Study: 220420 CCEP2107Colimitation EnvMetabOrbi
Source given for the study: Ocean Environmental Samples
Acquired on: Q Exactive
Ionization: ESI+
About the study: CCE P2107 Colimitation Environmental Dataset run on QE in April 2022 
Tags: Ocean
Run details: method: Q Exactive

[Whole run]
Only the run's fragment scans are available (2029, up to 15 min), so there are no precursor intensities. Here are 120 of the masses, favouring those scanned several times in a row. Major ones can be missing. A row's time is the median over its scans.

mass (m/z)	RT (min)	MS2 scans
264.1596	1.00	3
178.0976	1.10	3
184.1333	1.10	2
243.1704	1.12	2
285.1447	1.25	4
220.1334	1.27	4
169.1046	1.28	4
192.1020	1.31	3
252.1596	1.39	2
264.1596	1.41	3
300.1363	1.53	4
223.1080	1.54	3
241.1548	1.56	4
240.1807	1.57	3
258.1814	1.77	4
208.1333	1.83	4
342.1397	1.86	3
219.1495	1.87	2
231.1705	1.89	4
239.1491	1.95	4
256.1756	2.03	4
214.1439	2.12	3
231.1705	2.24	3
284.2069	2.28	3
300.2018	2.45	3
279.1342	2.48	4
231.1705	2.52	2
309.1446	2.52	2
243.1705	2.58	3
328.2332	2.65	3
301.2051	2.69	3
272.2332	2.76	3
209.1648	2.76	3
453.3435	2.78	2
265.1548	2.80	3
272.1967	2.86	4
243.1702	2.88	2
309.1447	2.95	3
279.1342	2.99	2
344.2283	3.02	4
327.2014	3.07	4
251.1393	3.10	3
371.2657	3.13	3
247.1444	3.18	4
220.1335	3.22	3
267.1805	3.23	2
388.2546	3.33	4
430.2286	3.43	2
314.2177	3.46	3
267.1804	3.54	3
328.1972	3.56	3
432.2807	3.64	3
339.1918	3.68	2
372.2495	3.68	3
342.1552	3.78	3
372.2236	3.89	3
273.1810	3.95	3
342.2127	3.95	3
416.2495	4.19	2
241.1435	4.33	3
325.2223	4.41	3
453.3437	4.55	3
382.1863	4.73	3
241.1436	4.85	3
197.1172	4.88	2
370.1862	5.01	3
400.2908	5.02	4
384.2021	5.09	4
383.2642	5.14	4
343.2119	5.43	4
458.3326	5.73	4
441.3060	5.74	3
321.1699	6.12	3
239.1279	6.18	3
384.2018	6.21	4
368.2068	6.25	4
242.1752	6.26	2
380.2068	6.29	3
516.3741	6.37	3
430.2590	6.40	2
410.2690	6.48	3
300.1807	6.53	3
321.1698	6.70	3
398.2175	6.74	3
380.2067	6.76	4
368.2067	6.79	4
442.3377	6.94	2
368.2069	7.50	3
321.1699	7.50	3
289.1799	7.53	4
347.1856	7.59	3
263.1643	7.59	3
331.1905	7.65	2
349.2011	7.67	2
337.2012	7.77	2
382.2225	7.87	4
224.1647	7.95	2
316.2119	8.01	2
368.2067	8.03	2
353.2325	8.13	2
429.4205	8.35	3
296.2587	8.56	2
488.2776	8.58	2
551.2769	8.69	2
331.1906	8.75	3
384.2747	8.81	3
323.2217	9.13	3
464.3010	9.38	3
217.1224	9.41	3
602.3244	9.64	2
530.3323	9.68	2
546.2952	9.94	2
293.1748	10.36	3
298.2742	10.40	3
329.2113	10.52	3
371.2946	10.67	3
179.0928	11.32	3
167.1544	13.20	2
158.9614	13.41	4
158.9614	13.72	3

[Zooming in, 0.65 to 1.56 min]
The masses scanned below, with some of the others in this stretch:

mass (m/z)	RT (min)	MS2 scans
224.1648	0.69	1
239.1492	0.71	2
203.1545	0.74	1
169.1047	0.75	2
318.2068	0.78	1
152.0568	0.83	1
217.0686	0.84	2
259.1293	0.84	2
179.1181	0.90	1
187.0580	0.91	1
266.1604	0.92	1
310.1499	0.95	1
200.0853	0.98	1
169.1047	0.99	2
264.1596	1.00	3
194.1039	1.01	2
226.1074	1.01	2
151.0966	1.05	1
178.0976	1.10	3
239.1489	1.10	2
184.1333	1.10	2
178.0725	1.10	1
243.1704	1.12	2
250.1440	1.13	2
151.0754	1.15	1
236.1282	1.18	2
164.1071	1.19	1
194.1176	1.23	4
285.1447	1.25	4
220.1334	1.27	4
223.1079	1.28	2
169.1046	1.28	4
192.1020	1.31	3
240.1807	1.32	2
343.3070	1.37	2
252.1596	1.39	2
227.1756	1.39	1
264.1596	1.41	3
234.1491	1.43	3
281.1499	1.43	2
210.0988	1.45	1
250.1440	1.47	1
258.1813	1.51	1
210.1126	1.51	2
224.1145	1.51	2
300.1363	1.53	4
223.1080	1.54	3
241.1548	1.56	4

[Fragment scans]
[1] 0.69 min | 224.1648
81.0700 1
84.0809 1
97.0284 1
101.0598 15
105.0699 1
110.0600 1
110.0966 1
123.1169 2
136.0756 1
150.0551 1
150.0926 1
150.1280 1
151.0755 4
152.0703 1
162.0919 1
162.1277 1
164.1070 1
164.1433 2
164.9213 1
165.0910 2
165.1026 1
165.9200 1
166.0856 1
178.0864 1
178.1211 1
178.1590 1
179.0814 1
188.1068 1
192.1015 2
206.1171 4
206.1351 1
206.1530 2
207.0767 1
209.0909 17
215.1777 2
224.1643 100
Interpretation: Best ion formula, uncertain: C13H22NO2+.

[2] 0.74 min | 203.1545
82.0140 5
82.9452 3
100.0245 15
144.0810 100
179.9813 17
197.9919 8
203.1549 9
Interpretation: Best ion formula, uncertain: C13H19N2+.
Annotated peaks: 203.1549 C13H19N2+ precursor | 144.0810 C10H10N+ (loss of C3H9N)

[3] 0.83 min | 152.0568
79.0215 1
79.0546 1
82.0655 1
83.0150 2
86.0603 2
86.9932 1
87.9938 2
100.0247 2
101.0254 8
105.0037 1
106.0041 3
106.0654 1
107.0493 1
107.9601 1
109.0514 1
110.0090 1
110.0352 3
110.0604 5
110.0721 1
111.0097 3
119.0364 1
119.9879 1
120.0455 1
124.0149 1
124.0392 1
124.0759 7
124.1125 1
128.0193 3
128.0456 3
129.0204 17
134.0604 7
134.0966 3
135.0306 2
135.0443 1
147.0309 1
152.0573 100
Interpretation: Ion formula C5H6N5O+; adduct and structure open.

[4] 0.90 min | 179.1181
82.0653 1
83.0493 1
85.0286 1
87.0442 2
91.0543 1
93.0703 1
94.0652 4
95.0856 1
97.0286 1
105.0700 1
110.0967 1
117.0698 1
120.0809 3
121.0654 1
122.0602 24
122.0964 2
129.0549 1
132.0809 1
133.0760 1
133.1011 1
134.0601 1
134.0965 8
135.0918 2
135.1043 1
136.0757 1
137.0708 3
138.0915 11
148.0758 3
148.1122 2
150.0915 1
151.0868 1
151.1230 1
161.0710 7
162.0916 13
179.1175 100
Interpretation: Ion formula C10H15N2O+; adduct and structure open.
Annotated peaks: 179.1175 C10H15N2O+ precursor | 162.0916 C10H12NO+ (loss of NH3) | 148.0758 C9H10NO+ (loss of CH5N) | 138.0915 C8H12NO+ (loss of C2H3N) | 137.0708 C7H9N2O+ (loss of C3H6) | 135.0918 C8H11N2+ (loss of C2H4O) | 134.0965 C9H12N+ (loss of CH3NO) | 134.0601 C8H8NO+ (loss of C2H7N) | 132.0809 C9H10N+ (loss of CH5NO) | 122.0964 C8H12N+ (loss of C2H3NO) | 122.0602 C7H8NO+ (loss of C3H7N) | 120.0809 C8H10N+ (loss of C2H5NO) | 110.0967 C7H12N+ (loss of C3H3NO) | 95.0856 C7H11+ (loss of C3H4N2O) | 94.0652 C6H8N+ (loss of C4H7NO) | 91.0543 C7H7+ (loss of C3H8N2O) | 83.0493 C5H7O+ (loss of C5H8N2)

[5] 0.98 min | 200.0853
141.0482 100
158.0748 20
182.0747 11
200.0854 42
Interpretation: Likely formula C8H13N3OS ([M+H]+, ion C8H14N3OS+).
Annotated peaks: 200.0854 C8H14N3OS+ precursor | 182.0747 C8H12N3S+ (loss of H2O) | 158.0748 C6H12N3S+ (loss of C2H2O) | 141.0482 C6H9N2S+ (loss of C2H5NO)
Structure candidates for C8H13N3OS [M+H]+, most likely first: N-[2-(2-methylsulfanyl-1H-imidazol-5-yl)ethyl]acetamide, CSc1ncc(CCNC(C)=O)[nH]1 (0.10) | none of these (0.90)

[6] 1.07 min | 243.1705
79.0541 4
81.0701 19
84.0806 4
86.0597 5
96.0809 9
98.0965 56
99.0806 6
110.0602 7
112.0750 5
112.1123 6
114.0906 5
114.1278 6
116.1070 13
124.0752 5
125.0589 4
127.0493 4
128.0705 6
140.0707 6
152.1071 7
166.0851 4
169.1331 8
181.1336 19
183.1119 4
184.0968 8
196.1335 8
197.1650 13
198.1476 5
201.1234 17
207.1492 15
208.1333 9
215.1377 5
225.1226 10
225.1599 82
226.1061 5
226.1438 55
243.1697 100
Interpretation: Ion formula C12H23N2O3+; adduct and structure open.
Annotated peaks: 243.1697 C12H23N2O3+ precursor | 226.1438 C12H20NO3+ (loss of NH3) | 225.1599 C12H21N2O2+ (loss of H2O) | 208.1333 C12H18NO2+ (loss of H2O + NH3) | 207.1492 C12H19N2O+ (loss of 2 H2O) | 201.1234 C9H17N2O3+ (loss of C3H6) | 197.1650 C11H21N2O+ (loss of CH2O2) | 196.1335 C11H18NO2+ (loss of CH5NO) | 184.0968 C9H14NO3+ (loss of C3H9N) | 181.1336 C10H17N2O+ (loss of C2H6O2) | 169.1331 C9H17N2O+ (loss of C3H6O2) | 152.1071 C9H14NO+ (loss of C3H9NO2) | 140.0707 C7H10NO2+ | 128.0705 C6H10NO2+ | 127.0493 C5H7N2O2+ | 125.0589 C7H9O2+ | 124.0752 C7H10NO+ | 116.1070 C6H14NO+ | 114.1278 C7H16N+ | 114.0906 C6H12NO+ | 112.1123 C7H14N+ | 112.0750 C6H10NO+ | 110.0602 C6H8NO+ | 99.0806 C6H11O+ | 98.0965 C6H12N+ | 96.0809 C6H10N+ | 86.0597 C4H8NO+ | 84.0806 C5H10N+ | 81.0701 C6H9+ | 79.0541 C6H7+

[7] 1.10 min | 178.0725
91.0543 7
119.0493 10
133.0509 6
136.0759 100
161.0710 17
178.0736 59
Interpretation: Small ions: 136.0759 C8H10NO+, 133.0509 C6H5N4+. Often a marker: 136.0759 (tyrosine immonium); isomers are possible. Formula: undetermined. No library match.

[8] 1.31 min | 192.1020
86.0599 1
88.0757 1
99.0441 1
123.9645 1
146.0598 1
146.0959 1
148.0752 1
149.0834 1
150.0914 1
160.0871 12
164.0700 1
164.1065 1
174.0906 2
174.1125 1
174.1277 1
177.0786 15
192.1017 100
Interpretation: Ion formula C11H14NO2+; adduct and structure open.
Annotated peaks: 192.1017 C11H14NO2+ precursor | 177.0786 C10H11NO2+• | 174.0906 C11H12NO+ (loss of H2O) | 164.1065 C10H14NO+ (loss of CO) | 150.0914 C9H12NO+ (loss of C2H2O) | 148.0752 C9H10NO+ (loss of C2H4O) | 146.0959 C10H12N+ (loss of CH2O2)

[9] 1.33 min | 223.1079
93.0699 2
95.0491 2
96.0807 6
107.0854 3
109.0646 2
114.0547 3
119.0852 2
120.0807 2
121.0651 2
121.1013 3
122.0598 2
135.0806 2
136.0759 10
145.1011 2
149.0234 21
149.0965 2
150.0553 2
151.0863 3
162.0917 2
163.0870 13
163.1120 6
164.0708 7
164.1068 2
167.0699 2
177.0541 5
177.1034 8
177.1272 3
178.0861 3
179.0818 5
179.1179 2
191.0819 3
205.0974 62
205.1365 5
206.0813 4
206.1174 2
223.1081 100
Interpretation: Ion formula C11H15N2O3+; adduct and structure open.
Annotated peaks: 223.1081 C11H15N2O3+ precursor | 206.0813 C11H12NO3+ (loss of NH3) | 205.0974 C11H13N2O2+ (loss of H2O) | 191.0819 C10H11N2O2+ (loss of CH4O) | 179.0818 C9H11N2O2+ (loss of C2H4O) | 178.0861 C10H12NO2+ (loss of CH3NO) | 177.0541 C10H9O3+ (loss of CH6N2) | 164.0708 C9H10NO2+ (loss of C2H5NO) | 163.0870 C9H11N2O+ (loss of C2H4O2) | 151.0863 C8H11N2O+ (loss of C3H4O2) | 149.0234 C8H5O3+ (loss of C3H10N2) | 136.0759 C8H10NO+ (loss of C3H5NO2) | 119.0852 C9H11+ | 114.0547 C5H8NO2+ | 107.0854 C8H11+ | 96.0807 C6H10N+

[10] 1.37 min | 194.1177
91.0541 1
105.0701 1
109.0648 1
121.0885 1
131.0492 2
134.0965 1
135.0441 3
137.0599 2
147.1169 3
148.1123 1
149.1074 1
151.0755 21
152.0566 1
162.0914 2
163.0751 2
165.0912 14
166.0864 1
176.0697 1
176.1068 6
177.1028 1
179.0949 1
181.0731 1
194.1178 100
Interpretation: Ion formula C11H16NO2+; adduct and structure open. Likely class: Tetrahydroisoquinolines.
Annotated peaks: 194.1178 C11H16NO2+ precursor | 176.1068 C11H14NO+ (loss of H2O) | 166.0864 C9H12NO2+ (loss of C2H4) | 165.0912 C10H13O2+ (loss of CH3N) | 163.0751 C10H11O2+ (loss of CH5N) | 162.0914 C10H12NO+ (loss of CH4O) | 151.0755 C9H11O2+ (loss of C2H5N) | 148.1123 C10H14N+ (loss of CH2O2) | 137.0599 C8H9O2+ (loss of C3H7N) | 135.0441 C8H7O2+ (loss of C3H9N) | 134.0965 C9H12N+ (loss of C2H4O2) | 131.0492 C9H7O+ | 109.0648 C7H9O+ (loss of C4H7NO)

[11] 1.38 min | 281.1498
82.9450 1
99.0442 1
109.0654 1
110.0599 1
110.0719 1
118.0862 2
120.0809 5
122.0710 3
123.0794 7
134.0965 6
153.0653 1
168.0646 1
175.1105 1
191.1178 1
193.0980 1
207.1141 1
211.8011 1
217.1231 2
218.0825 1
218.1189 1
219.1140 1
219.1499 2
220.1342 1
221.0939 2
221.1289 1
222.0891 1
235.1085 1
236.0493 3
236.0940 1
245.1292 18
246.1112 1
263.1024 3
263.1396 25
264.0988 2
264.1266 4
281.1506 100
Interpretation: Likely formula C14H20N2O4 ([M+H]+, ion C14H21N2O4+).
Annotated peaks: 281.1506 C14H21N2O4+ precursor | 263.1396 C14H19N2O3+ (loss of H2O) | 245.1292 C14H17N2O2+ (loss of 2 H2O) | 235.1085 C12H15N2O3+ (loss of C2H6O) | 221.1289 C12H17N2O2+ (loss of C2H4O2) | 220.1342 C13H18NO2+ (loss of CH3NO2) | 219.1499 C13H19N2O+ (loss of CH2O3) | 219.1140 C12H15N2O2+ (loss of C2H6O2) | 193.0980 C10H13N2O2+ (loss of C4H8O2) | 191.1178 C11H15N2O+ (loss of C3H6O3) | 153.0653 C7H9N2O2+ | 134.0965 C9H12N+ | 120.0809 C8H10N+ | 118.0862 C5H12NO2+ | 110.0599 C6H8NO+ | 109.0654 C7H9O+ | 99.0442 C5H7O2+
Structure candidates for C14H20N2O4 [M+H]+, most likely first: 2,5-bis(propylamino)terephthalic acid, CCCNc1cc(C(=O)O)c(NCCC)cc1C(=O)O (0.15) | none of these (0.85)

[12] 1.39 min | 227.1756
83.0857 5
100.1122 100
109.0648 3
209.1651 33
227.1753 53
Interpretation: Ion formula C12H23N2O2+; adduct and structure open.
Annotated peaks: 227.1753 C12H23N2O2+ precursor | 209.1651 C12H21N2O+ (loss of H2O) | 100.1122 C6H14N+ | 83.0857 C6H11+

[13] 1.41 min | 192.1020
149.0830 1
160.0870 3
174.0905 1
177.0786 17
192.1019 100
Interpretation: Ion formula C11H14NO2+; adduct and structure open.
Annotated peaks: 192.1019 C11H14NO2+ precursor | 177.0786 C10H11NO2+• | 174.0905 C11H12NO+ (loss of H2O)

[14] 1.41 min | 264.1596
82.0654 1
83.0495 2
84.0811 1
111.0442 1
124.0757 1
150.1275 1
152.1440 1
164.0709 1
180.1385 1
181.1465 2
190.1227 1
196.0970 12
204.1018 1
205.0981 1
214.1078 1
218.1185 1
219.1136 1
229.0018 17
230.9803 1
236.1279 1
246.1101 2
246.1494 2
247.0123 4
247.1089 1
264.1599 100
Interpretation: Best ion formula, uncertain: C15H22NO3+.

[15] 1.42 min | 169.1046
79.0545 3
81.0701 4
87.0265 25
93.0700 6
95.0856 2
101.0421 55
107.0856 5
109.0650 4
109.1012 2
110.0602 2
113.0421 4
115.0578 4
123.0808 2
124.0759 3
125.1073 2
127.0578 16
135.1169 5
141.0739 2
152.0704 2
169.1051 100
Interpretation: Ion formula C10H17S+; adduct and structure open.
Annotated peaks: 169.1051 C10H17S+ precursor | 135.1169 C10H15+ (loss of H2S) | 127.0578 C7H11S+ (loss of C3H6) | 115.0578 C6H11S+ (loss of C4H6) | 113.0421 C6H9S+ (loss of C4H8) | 107.0856 C8H11+ (loss of C2H6S) | 101.0421 C5H9S+ (loss of C5H8) | 93.0700 C7H9+ (loss of C3H8S) | 87.0265 C4H7S+ (loss of C6H10) | 81.0701 C6H9+ (loss of C4H8S) | 79.0545 C6H7+ (loss of C4H10S)

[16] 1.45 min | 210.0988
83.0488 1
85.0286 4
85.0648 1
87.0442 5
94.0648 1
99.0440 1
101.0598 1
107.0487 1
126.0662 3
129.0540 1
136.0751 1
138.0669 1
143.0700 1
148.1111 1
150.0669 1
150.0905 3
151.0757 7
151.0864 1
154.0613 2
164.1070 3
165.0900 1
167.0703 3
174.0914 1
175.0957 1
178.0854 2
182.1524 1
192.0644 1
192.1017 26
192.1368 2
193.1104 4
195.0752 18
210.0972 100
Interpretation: Small ions: 164.1070 C10H14NO+, 154.0613 C6H8N3O2+, 151.0757 C9H11O2+, 126.0662 C5H8N3O+, 101.0598 C5H9O2+, 87.0442 C4H7O2+. Formula: undetermined. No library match.

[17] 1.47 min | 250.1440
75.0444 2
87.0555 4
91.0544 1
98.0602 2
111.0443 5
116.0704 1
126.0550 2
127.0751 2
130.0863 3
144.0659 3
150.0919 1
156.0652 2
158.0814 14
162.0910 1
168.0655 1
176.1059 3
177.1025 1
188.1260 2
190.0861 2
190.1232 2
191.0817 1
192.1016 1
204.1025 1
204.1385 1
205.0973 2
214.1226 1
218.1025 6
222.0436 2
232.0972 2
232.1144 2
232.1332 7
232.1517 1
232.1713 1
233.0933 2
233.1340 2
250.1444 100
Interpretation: Ion formula C14H20NO3+; adduct and structure open.
Annotated peaks: 250.1444 C14H20NO3+ precursor | 232.1332 C14H18NO2+ (loss of H2O) | 214.1226 C14H16NO+ (loss of 2 H2O) | 204.1385 C13H18NO+ (loss of CH2O2) | 204.1025 C12H14NO2+ (loss of C2H6O) | 192.1016 C11H14NO2+ (loss of C3H6O) | 190.1232 C12H16NO+ (loss of C2H4O2) | 190.0861 C11H12NO2+ (loss of C3H8O) | 168.0655 C8H10NO3+ (loss of C6H10) | 162.0910 C10H12NO+ (loss of C4H8O2) | 158.0814 C7H12NO3+ (loss of C7H8) | 156.0652 C7H10NO3+ (loss of C7H10) | 150.0919 C9H12NO+ | 144.0659 C6H10NO3+ | 130.0863 C6H12NO2+ | 127.0751 C7H11O2+ | 126.0550 C6H8NO2+ | 116.0704 C5H10NO2+ | 111.0443 C6H7O2+ | 98.0602 C5H8NO+ | 91.0544 C7H7+ | 75.0444 C3H7O2+

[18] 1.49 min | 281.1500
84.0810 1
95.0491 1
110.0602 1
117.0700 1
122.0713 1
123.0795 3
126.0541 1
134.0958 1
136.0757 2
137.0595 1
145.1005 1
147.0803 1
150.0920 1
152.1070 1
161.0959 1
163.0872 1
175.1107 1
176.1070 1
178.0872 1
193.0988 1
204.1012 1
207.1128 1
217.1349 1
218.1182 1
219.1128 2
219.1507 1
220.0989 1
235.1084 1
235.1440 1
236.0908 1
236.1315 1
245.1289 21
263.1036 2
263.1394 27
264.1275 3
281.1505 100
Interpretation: Ion formula C14H21N2O4+; adduct and structure open.
Annotated peaks: 281.1505 C14H21N2O4+ precursor | 263.1394 C14H19N2O3+ (loss of H2O) | 245.1289 C14H17N2O2+ (loss of 2 H2O) | 235.1440 C13H19N2O2+ (loss of CH2O2) | 235.1084 C12H15N2O3+ (loss of C2H6O) | 219.1128 C12H15N2O2+ (loss of C2H6O2) | 218.1182 C13H16NO2+ (loss of CH5NO2) | 207.1128 C11H15N2O2+ (loss of C3H6O2) | 204.1012 C12H14NO2+ (loss of C2H7NO2) | 176.1070 C11H14NO+ | 163.0872 C9H11N2O+ | 152.1070 C9H14NO+ | 150.0920 C9H12NO+ | 136.0757 C8H10NO+

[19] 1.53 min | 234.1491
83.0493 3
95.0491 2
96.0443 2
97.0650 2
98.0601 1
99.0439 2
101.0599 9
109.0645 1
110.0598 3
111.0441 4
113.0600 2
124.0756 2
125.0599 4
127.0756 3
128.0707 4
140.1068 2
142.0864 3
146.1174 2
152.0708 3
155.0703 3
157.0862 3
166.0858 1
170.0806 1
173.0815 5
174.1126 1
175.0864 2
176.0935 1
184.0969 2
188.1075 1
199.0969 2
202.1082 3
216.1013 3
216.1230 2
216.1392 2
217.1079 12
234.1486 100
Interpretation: Ion formula C14H20NO2+; adduct and structure open. This scan alone may not settle the call.
Annotated peaks: 234.1486 C14H20NO2+ precursor | 216.1392 C14H18NO+ (loss of H2O) | 188.1075 C12H14NO+ (loss of C2H6O) | 166.0858 C9H12NO2+ (loss of C5H8) | 152.0708 C8H10NO2+ (loss of C6H10) | 146.1174 C7H16NO2+ (loss of C7H4) | 142.0864 C7H12NO2+ (loss of C7H8) | 140.1068 C8H14NO+ (loss of C6H6O) | 128.0707 C6H10NO2+ | 127.0756 C7H11O2+ | 125.0599 C7H9O2+ | 124.0756 C7H10NO+ | 113.0600 C6H9O2+ | 111.0441 C6H7O2+ | 110.0598 C6H8NO+ | 109.0645 C7H9O+ | 101.0599 C5H9O2+ | 99.0439 C5H7O2+ | 98.0601 C5H8NO+ | 97.0650 C6H9O+ | 96.0443 C5H6NO+ | 95.0491 C6H7O+ | 83.0493 C5H7O+

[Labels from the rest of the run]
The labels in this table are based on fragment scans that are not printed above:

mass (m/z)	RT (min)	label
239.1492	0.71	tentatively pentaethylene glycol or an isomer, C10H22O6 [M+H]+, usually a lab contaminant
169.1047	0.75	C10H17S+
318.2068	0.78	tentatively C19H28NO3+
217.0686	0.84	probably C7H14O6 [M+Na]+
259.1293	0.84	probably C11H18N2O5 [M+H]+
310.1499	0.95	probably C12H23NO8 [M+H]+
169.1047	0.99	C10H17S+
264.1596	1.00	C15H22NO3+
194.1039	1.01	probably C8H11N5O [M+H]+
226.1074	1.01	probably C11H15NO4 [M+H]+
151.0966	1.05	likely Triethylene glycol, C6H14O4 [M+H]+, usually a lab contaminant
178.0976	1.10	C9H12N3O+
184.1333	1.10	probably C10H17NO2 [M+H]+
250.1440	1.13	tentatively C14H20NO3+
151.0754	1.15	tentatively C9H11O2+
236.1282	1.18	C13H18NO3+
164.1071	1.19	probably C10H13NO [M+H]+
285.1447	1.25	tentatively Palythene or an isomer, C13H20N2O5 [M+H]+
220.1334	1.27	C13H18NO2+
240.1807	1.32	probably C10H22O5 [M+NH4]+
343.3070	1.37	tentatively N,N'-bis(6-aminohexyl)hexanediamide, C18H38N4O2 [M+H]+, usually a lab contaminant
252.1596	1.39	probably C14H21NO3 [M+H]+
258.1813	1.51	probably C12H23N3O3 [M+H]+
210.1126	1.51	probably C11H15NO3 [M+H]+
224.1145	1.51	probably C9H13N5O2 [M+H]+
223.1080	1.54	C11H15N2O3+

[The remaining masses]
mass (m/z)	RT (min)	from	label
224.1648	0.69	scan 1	tentatively C13H22NO2+
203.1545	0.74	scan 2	tentatively C13H19N2+
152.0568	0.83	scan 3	probably C5H6N5O+
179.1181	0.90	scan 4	C10H15N2O+
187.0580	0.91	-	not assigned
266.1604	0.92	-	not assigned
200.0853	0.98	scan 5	probably C8H13N3OS [M+H]+
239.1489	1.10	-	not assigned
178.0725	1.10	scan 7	not assigned
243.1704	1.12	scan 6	C12H23N2O3+
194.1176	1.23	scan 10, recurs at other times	C11H16NO2+ (perhaps background, or a peak's tail)
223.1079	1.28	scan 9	C11H15N2O3+
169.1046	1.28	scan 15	C10H17S+
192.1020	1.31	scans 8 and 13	C11H14NO2+
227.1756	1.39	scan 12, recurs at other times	C12H23N2O2+ (perhaps background, or a peak's tail)
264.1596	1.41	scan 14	tentatively C15H22NO3+
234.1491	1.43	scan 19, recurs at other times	probably C14H20NO2+ (perhaps background, or a peak's tail)
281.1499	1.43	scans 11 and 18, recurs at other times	probably C14H20N2O4 [M+H]+ (perhaps background, or a peak's tail)
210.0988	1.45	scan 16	not assigned
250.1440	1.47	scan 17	C14H20NO3+
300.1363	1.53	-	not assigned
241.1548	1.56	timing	probably [M+H-NH3]+ of the molecule that gives 258.1813 (C12H23N3O3)

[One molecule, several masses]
- At 1.51 min, 2 masses probably come from one molecule, C12H23N3O3: 258.1813 [M+H]+ and 241.1548 [M+H-NH3]+.